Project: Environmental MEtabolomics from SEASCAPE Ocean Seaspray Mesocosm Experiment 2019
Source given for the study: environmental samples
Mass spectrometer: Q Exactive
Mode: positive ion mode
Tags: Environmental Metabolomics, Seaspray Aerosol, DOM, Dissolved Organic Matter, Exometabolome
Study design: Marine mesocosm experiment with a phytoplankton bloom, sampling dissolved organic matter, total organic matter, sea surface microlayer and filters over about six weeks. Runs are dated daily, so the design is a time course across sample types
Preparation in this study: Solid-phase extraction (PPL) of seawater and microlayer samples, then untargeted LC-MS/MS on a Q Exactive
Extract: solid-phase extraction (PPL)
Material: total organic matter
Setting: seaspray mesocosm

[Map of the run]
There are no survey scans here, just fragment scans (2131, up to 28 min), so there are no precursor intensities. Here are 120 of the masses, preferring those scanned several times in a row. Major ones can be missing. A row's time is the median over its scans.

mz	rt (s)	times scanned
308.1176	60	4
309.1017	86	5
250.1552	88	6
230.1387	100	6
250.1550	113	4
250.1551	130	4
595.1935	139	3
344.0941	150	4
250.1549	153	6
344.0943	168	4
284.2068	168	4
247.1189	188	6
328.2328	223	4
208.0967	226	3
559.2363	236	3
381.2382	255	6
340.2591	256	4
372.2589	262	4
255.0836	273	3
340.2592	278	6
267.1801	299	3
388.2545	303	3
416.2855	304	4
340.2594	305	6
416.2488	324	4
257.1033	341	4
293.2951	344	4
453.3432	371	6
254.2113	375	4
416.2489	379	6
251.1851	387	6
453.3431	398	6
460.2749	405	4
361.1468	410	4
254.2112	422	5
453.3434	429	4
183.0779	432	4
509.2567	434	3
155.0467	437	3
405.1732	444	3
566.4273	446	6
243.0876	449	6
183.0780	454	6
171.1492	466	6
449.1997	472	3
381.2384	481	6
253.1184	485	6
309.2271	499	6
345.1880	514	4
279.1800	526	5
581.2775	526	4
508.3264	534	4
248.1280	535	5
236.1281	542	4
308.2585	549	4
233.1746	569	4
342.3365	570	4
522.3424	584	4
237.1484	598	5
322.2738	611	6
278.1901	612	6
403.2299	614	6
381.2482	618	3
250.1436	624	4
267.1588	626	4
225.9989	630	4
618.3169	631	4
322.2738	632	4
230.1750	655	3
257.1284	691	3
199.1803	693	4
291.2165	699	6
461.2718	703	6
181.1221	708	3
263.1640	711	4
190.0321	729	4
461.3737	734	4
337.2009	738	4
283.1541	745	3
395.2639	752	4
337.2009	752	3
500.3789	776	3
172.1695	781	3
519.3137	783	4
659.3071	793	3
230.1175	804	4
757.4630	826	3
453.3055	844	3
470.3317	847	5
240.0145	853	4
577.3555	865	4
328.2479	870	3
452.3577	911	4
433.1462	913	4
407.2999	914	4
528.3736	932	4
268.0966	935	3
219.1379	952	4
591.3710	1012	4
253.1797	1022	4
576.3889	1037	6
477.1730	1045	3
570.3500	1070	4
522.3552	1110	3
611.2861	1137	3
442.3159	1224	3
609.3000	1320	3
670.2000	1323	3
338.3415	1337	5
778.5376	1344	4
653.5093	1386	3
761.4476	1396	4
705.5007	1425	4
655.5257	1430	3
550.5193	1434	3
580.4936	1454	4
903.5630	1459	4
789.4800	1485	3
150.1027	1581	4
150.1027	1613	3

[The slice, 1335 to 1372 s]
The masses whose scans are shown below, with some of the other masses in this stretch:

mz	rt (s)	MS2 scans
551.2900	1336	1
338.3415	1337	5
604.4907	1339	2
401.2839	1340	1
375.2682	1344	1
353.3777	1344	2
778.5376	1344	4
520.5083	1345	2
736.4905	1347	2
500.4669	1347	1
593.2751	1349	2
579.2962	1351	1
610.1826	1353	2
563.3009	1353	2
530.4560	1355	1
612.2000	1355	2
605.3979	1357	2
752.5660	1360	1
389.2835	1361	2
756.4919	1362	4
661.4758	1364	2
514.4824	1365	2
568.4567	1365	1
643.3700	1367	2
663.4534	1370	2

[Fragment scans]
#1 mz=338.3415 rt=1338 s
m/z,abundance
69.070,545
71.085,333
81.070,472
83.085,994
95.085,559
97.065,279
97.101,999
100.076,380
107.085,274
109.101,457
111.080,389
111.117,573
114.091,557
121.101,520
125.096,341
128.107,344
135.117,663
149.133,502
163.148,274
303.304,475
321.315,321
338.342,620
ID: FA 22:1 amide, C22H43NO, [M+H]+ (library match).
Fragment ions:
  69.070 C5H9+
  71.085 C5H11+
  81.070 C6H9+
  83.085 C6H11+
  95.085 C7H11+
  97.065 C6H9O+
  97.101 C7H13+
  100.076 C5H10NO+
  107.085 C8H11+
  109.101 C8H13+
  111.080 C7H11O+
  111.117 C8H15+
  114.091 C6H12NO+
  121.101 C9H13+
  125.096 C8H13O+
  128.107 C7H14NO+
  135.117 C10H15+
  149.133 C11H17+
  163.148 C12H19+
  303.304 C22H39+ loss of H2O + NH3
  321.315 C22H41O+ loss of NH3
  338.342 C22H44NO+ (precursor)

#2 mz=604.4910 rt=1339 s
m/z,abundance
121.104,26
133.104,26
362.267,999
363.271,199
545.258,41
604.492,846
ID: Likely formula C35H67NO5 ([M+Na]+, ion C35H67NNaO5+). Another ion of the same compound would help confirm this.
Fragment ions:
  362.267 C20H37NNaO3+
  604.492 C35H67NNaO5+ (precursor)

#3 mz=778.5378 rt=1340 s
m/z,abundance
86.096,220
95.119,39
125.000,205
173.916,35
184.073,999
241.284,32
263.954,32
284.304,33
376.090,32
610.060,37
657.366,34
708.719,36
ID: PC 36:6, C44H76NO8P, [M+H]+; phosphatidylcholine by its class-specific fragments.
Fragment ions:
  86.096 C5H12N+
  125.000 C2H6O4P+
  184.073 C5H15NO4P+

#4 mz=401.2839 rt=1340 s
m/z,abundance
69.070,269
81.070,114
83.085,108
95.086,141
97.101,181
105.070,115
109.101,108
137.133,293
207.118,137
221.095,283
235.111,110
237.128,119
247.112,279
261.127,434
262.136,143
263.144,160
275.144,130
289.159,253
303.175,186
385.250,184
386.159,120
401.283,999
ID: Tentative formulas, best first: C29H37O+, score 0.80. Assuming C29H37O+: assigned product ions: 303.175 C22H23O+, 289.159 C21H21O+, 261.127 C19H17O+, 247.112 C18H15O+, 237.128 C17H17O+, 235.111 C17H15O+, 221.095 C16H13O+, 137.133 C10H17+, 109.101 C8H13+, 105.070 C8H9+, 97.101 C7H13+, 95.086 C7H11+, 83.085 C6H11+, 81.070 C6H9+, 69.070 C5H9+. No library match.

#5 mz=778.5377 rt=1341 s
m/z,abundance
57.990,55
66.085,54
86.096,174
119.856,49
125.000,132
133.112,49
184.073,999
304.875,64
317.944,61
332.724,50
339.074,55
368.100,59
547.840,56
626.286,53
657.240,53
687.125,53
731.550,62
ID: phosphatidylcholine; PC 36:6; C44H76NO8P; [M+H]+. Only the total of carbons and double bonds is known.
Fragment ions:
  86.096 C5H12N+
  125.000 C2H6O4P+
  184.073 C5H15NO4P+

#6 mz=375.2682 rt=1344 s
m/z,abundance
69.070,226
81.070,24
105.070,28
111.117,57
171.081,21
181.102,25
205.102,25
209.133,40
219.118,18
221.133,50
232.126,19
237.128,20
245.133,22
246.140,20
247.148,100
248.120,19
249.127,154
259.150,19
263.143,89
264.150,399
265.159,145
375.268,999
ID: Best ion formula, uncertain: C27H35O+.
Fragment ions:
  69.070 C5H9+
  81.070 C6H9+
  105.070 C8H9+
  111.117 C8H15+
  171.081 C12H11O+
  181.102 C14H13+ loss of C13H22O
  209.133 C16H17+ loss of C11H18O
  219.118 C17H15+ loss of C10H20O
  221.133 C17H17+ loss of C10H18O
  245.133 C19H17+ loss of C8H18O
  247.148 C19H19+ loss of C8H16O
  249.127 C18H17O+ loss of C9H18
  263.143 C19H19O+ loss of C8H16
  264.150 C19H20O+•
  265.159 C19H21O+ loss of C8H14
  375.268 C27H35O+ (precursor)

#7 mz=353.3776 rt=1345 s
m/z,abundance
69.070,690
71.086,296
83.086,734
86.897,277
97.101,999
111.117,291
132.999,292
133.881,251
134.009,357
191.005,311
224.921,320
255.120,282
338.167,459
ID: A weak lead: FOH 24:1, C24H48O, [M+H]+. A better scan would help confirm this.
Fragment ions:
  69.070 C5H9+
  71.086 C5H11+
  83.086 C6H11+
  97.101 C7H13+
  111.117 C8H15+

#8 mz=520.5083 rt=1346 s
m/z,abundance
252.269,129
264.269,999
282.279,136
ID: The fragments point to ceramide: Cer 18:1;O2/16:0, C34H67NO3, [M+H-H2O]+.
Fragment ions:
  252.269 C17H34N+
  264.269 C18H34N+
  282.279 C18H36NO+

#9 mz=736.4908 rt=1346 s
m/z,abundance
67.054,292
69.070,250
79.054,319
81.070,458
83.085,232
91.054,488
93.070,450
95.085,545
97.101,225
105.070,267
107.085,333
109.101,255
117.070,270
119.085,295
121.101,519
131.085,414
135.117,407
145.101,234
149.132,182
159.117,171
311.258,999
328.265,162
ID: The ion is C41H71NO8P+.
Fragment ions:
  67.054 C5H7+
  69.070 C5H9+
  79.054 C6H7+
  81.070 C6H9+
  83.085 C6H11+
  91.054 C7H7+
  93.070 C7H9+
  95.085 C7H11+
  97.101 C7H13+
  105.070 C8H9+
  107.085 C8H11+
  109.101 C8H13+
  117.070 C9H9+
  119.085 C9H11+
  121.101 C9H13+
  131.085 C10H11+
  135.117 C10H15+
  145.101 C11H13+
  149.132 C11H17+
  159.117 C12H15+
  311.258 C19H35O3+

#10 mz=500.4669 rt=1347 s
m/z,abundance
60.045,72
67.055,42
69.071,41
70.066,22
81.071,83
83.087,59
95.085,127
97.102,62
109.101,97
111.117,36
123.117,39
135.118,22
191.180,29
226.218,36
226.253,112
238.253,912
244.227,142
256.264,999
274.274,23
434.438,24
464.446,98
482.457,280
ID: Probably Cer 30:0;O3, C30H61NO4, as [M+H]+.
Fragment ions:
  60.045 C2H6NO+
  67.055 C5H7+
  69.071 C5H9+
  95.085 C7H11+
  109.101 C8H13+
  226.253 C15H32N+
  238.253 C16H32N+
  244.227 C14H30NO2+
  256.264 C16H34NO+
  464.446 C30H58NO2+ loss of 2 H2O
  482.457 C30H60NO3+ loss of H2O

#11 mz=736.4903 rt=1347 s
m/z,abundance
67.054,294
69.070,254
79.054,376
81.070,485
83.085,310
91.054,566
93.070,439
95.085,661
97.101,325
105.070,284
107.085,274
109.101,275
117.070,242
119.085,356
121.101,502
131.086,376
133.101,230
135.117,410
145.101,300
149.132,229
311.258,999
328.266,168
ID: The ion is C41H71NO8P+.
Fragment ions:
  67.054 C5H7+
  69.070 C5H9+
  79.054 C6H7+
  81.070 C6H9+
  83.085 C6H11+
  91.054 C7H7+
  93.070 C7H9+
  95.085 C7H11+
  97.101 C7H13+
  105.070 C8H9+
  107.085 C8H11+
  109.101 C8H13+
  117.070 C9H9+
  119.085 C9H11+
  121.101 C9H13+
  131.086 C10H11+
  133.101 C10H13+
  135.117 C10H15+
  145.101 C11H13+
  149.132 C11H17+
  311.258 C19H35O3+

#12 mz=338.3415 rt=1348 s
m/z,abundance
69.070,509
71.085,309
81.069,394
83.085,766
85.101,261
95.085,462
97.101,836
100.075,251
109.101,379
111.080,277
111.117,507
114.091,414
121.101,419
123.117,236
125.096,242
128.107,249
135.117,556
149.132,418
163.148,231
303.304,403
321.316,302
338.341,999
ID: FA 22:1 amide, C22H43NO, [M+H]+ (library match). Double-bond position and branching are not determined.
Fragment ions:
  69.070 C5H9+
  71.085 C5H11+
  81.069 C6H9+
  83.085 C6H11+
  85.101 C6H13+
  95.085 C7H11+
  97.101 C7H13+
  100.075 C5H10NO+
  109.101 C8H13+
  111.080 C7H11O+
  111.117 C8H15+
  114.091 C6H12NO+
  121.101 C9H13+
  123.117 C9H15+
  125.096 C8H13O+
  128.107 C7H14NO+
  135.117 C10H15+
  149.132 C11H17+
  163.148 C12H19+
  303.304 C22H39+ loss of H2O + NH3
  338.341 C22H44NO+ (precursor)

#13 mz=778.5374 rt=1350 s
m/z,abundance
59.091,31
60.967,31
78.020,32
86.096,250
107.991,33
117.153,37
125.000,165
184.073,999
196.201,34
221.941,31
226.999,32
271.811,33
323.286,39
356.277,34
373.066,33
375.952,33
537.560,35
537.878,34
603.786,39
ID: Level 3: PC 36:6 | C44H76NO8P | [M+H]+.
Fragment ions:
  86.096 C5H12N+
  125.000 C2H6O4P+
  184.073 C5H15NO4P+

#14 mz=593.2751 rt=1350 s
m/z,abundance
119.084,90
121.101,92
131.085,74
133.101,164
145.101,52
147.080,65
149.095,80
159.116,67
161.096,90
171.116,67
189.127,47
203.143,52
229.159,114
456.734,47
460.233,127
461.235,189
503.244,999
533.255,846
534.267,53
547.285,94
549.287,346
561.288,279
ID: Best ion formula, uncertain: C35H37N4O5+.
Fragment ions:
  121.101 C9H13+
  131.085 C10H11+
  133.101 C10H13+
  145.101 C11H13+
  147.080 C10H11O+
  159.116 C12H15+
  161.096 C11H13O+
  171.116 C13H15+
  189.127 C13H17O+
  203.143 C14H19O+
  229.159 C16H21O+
  461.235 C32H31NO2+•
  503.244 C32H31N4O2+ loss of C3H6O3
  533.255 C33H33N4O3+ loss of C2H4O2
  549.287 C34H37N4O3+ loss of CO2

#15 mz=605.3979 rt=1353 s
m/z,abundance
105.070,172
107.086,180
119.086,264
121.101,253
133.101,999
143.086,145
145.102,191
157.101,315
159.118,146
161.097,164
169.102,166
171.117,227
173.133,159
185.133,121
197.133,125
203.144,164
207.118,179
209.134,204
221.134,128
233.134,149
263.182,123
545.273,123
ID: Best ion formula, uncertain: C42H53O3+.
Fragment ions:
  105.070 C8H9+
  107.086 C8H11+
  119.086 C9H11+
  121.101 C9H13+
  133.101 C10H13+
  143.086 C11H11+
  145.102 C11H13+
  157.101 C12H13+
  159.118 C12H15+
  161.097 C11H13O+
  169.102 C13H13+
  171.117 C13H15+
  173.133 C13H17+
  185.133 C14H17+
  197.133 C15H17+
  203.144 C14H19O+

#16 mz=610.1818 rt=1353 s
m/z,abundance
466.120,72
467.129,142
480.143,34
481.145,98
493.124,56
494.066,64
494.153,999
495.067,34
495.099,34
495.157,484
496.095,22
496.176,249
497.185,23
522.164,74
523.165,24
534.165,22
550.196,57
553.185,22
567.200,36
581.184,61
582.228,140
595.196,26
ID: Likely siloxane background ion. A better scan would help confirm this.

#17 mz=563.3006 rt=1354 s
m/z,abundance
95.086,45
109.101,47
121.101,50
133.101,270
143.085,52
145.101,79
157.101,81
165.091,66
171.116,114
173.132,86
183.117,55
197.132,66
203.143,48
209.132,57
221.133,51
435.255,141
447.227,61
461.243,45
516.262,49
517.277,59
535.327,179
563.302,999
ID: Fragments with one fitting formula: 173.132 C13H17+, 171.116 C13H15+, 165.091 C10H13O2+, 157.101 C12H13+, 145.101 C11H13+, 143.085 C11H11+, 133.101 C10H13+, 121.101 C9H13+, 109.101 C8H13+, 95.086 C7H11+. No confident formula. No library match.

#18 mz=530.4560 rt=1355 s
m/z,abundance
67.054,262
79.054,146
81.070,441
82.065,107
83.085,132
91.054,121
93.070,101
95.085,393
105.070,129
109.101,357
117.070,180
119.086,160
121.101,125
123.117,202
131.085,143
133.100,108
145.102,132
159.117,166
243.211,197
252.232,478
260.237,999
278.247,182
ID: Likely formula C34H59NO3 ([M+H]+, ion C34H60NO3+). Likely class: Fatty Acyls.
Fragment ions:
  67.054 C5H7+
  79.054 C6H7+
  81.070 C6H9+
  82.065 C5H8N+
  83.085 C6H11+
  91.054 C7H7+
  93.070 C7H9+
  95.085 C7H11+
  105.070 C8H9+
  109.101 C8H13+
  117.070 C9H9+
  119.086 C9H11+
  121.101 C9H13+
  123.117 C9H15+
  131.085 C10H11+
  133.100 C10H13+
  145.102 C11H13+
  159.117 C12H15+
  243.211 C18H27+
  252.232 C16H30NO+
  260.237 C18H30N+
  278.247 C18H32NO+

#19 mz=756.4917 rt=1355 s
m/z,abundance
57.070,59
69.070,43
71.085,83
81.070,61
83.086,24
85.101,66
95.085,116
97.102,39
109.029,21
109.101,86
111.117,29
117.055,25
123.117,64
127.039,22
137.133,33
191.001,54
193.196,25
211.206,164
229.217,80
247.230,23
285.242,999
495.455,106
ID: Probably SQDG 28:0, C37H70O12S, as [M+NH4]+.
Fragment ions:
  57.070 C4H9+
  69.070 C5H9+
  71.085 C5H11+
  81.070 C6H9+
  85.101 C6H13+
  95.085 C7H11+
  109.101 C8H13+
  123.117 C9H15+
  191.001 C6H7O5S+
  211.206 C14H27O+
  229.217 C14H29O2+
  285.242 C17H33O3+
  495.455 C35H59O+

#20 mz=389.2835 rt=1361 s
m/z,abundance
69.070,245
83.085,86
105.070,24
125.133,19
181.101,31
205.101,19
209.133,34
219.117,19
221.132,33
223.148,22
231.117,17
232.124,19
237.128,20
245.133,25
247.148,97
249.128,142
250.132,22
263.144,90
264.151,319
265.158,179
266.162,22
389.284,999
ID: Tentative formulas, best first: C28H37O+, score 0.89. Assuming C28H37O+: fragment formulas: 265.158 C19H21O+, 263.144 C19H19O+, 249.128 C18H17O+, 247.148 C19H19+, 245.133 C19H17+, 237.128 C17H17O+, 231.117 C18H15+, 223.148 C17H19+, 221.132 C17H17+, 219.117 C17H15+, 209.133 C16H17+, 205.101 C16H13+, 181.101 C14H13+, 125.133 C9H17+, 105.070 C8H9+, 83.085 C6H11+, 69.070 C5H9+. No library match.

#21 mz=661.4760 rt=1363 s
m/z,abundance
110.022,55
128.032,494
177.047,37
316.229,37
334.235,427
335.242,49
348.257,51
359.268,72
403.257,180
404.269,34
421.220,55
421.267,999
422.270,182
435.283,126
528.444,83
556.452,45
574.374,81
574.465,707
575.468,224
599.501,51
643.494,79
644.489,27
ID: Tentatively CC(C)CCCCCCCC=CCCC(=O)OC(CCCCCCCCCCC(C)C)CC(=O)NCC(=O)NC(CO)C(=O)O or a related isomer (C36H66N2O7, [M+Na]+).
Fragment ions:
  110.022 C3H5NNaO2+
  128.032 C3H7NNaO3+
  334.235 C18H33NNaO3+
  335.242 C17H35O6+
  359.268 C20H36N2NaO2+
  403.257 C21H36N2NaO4+
  421.220 C21H34NaO7+
  421.267 C21H38N2NaO5+
  435.283 C22H40N2NaO5+

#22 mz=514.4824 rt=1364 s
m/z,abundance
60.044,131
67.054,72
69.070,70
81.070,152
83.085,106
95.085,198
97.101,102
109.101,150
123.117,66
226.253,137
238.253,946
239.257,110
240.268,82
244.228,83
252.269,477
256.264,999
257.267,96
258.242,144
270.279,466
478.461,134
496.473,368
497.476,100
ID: A weak lead: Cer 31:0;O3, C31H63NO4, [M+H]+.
Fragment ions:
  60.044 C2H6NO+
  67.054 C5H7+
  69.070 C5H9+
  81.070 C6H9+
  83.085 C6H11+
  95.085 C7H11+
  97.101 C7H13+
  109.101 C8H13+
  123.117 C9H15+
  226.253 C15H32N+
  238.253 C16H32N+
  240.268 C16H34N+
  244.228 C14H30NO2+
  252.269 C17H34N+
  256.264 C16H34NO+
  258.242 C15H32NO2+
  270.279 C17H36NO+
  478.461 C31H60NO2+ loss of 2 H2O
  496.473 C31H62NO3+ loss of H2O

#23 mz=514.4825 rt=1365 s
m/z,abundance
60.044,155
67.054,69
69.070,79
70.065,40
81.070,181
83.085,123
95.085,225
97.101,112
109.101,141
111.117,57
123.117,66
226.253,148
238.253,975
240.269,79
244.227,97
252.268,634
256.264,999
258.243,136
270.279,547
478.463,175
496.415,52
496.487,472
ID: The ion is C31H64NO4+. Likely class: Sphingolipids.
Fragment ions:
  60.044 C2H6NO+
  67.054 C5H7+
  69.070 C5H9+
  70.065 C4H8N+
  81.070 C6H9+
  83.085 C6H11+
  95.085 C7H11+
  97.101 C7H13+
  109.101 C8H13+
  111.117 C8H15+
  123.117 C9H15+
  226.253 C15H32N+
  238.253 C16H32N+
  240.269 C16H34N+
  244.227 C14H30NO2+
  252.268 C17H34N+
  256.264 C16H34NO+
  258.243 C15H32NO2+
  270.279 C17H36NO+
  478.463 C31H60NO2+ loss of 2 H2O

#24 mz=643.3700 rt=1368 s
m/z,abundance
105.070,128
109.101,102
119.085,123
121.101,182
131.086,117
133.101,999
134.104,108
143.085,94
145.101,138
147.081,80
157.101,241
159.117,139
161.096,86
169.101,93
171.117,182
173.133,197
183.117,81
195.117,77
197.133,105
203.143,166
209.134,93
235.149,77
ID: Fragments with one fitting formula: 173.133 C13H17+, 171.117 C13H15+, 169.101 C13H13+, 157.101 C12H13+, 145.101 C11H13+, 143.085 C11H11+, 133.101 C10H13+, 131.086 C10H11+, 121.101 C9H13+, 119.085 C9H11+, 109.101 C8H13+, 105.070 C8H9+. No confident formula. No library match.

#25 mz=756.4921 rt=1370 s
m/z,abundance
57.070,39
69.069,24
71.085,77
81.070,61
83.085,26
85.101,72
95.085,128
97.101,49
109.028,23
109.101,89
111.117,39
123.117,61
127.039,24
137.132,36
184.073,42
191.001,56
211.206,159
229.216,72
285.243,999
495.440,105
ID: Lipid: SQDG 14:0_14:0 (C37H70O12S, [M+NH4]+).
Fragment ions:
  71.085 C5H11+
  81.070 C6H9+
  85.101 C6H13+
  95.085 C7H11+
  97.101 C7H13+
  109.101 C8H13+
  123.117 C9H15+
  191.001 C6H7O5S+
  211.206 C14H27O+
  229.216 C14H29O2+
  285.243 C17H33O3+
  495.440 C31H59O4+

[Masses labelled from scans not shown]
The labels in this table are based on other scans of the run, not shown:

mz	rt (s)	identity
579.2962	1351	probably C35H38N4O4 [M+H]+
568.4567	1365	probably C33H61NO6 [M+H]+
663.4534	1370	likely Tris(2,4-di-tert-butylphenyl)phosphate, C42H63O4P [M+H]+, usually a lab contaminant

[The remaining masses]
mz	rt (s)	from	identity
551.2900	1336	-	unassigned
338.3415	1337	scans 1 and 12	putatively FA 22:1 amide, C22H43NO [M+H]+, usually a lab contaminant
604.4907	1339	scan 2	probably C35H67NO5 [M+Na]+
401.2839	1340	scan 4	unassigned
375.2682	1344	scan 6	tentatively C27H35O+
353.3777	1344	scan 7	tentatively FOH 24:1, C24H48O [M+H]+
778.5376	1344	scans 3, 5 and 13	PC 36:6, C44H76NO8P [M+H]+
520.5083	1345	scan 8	Cer 18:1;O2/16:0, C34H67NO3 [M+H-H2O]+
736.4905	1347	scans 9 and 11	C41H71NO8P+
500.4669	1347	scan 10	likely Cer 30:0;O3, C30H61NO4 [M+H]+
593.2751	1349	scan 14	tentatively C35H37N4O5+
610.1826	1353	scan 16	probably a siloxane background ion
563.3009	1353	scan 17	unassigned
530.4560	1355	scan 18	probably C34H59NO3 [M+H]+
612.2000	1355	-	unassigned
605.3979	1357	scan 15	tentatively C42H53O3+
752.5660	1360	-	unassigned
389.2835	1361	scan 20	unassigned
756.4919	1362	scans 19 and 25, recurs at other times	likely SQDG 28:0, C37H70O12S [M+NH4]+ (perhaps background, or a peak's tail)
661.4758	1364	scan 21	tentatively CC(C)CCCCCCCC=CCCC(=O)OC(CCCCCCCCCCC(C)C)CC(=O)NCC(=O)NC(CO)C(=O)O or an isomer, C36H66N2O7 [M+Na]+
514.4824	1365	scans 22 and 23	tentatively Cer 31:0;O3, C31H63NO4 [M+H]+
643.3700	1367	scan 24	unassigned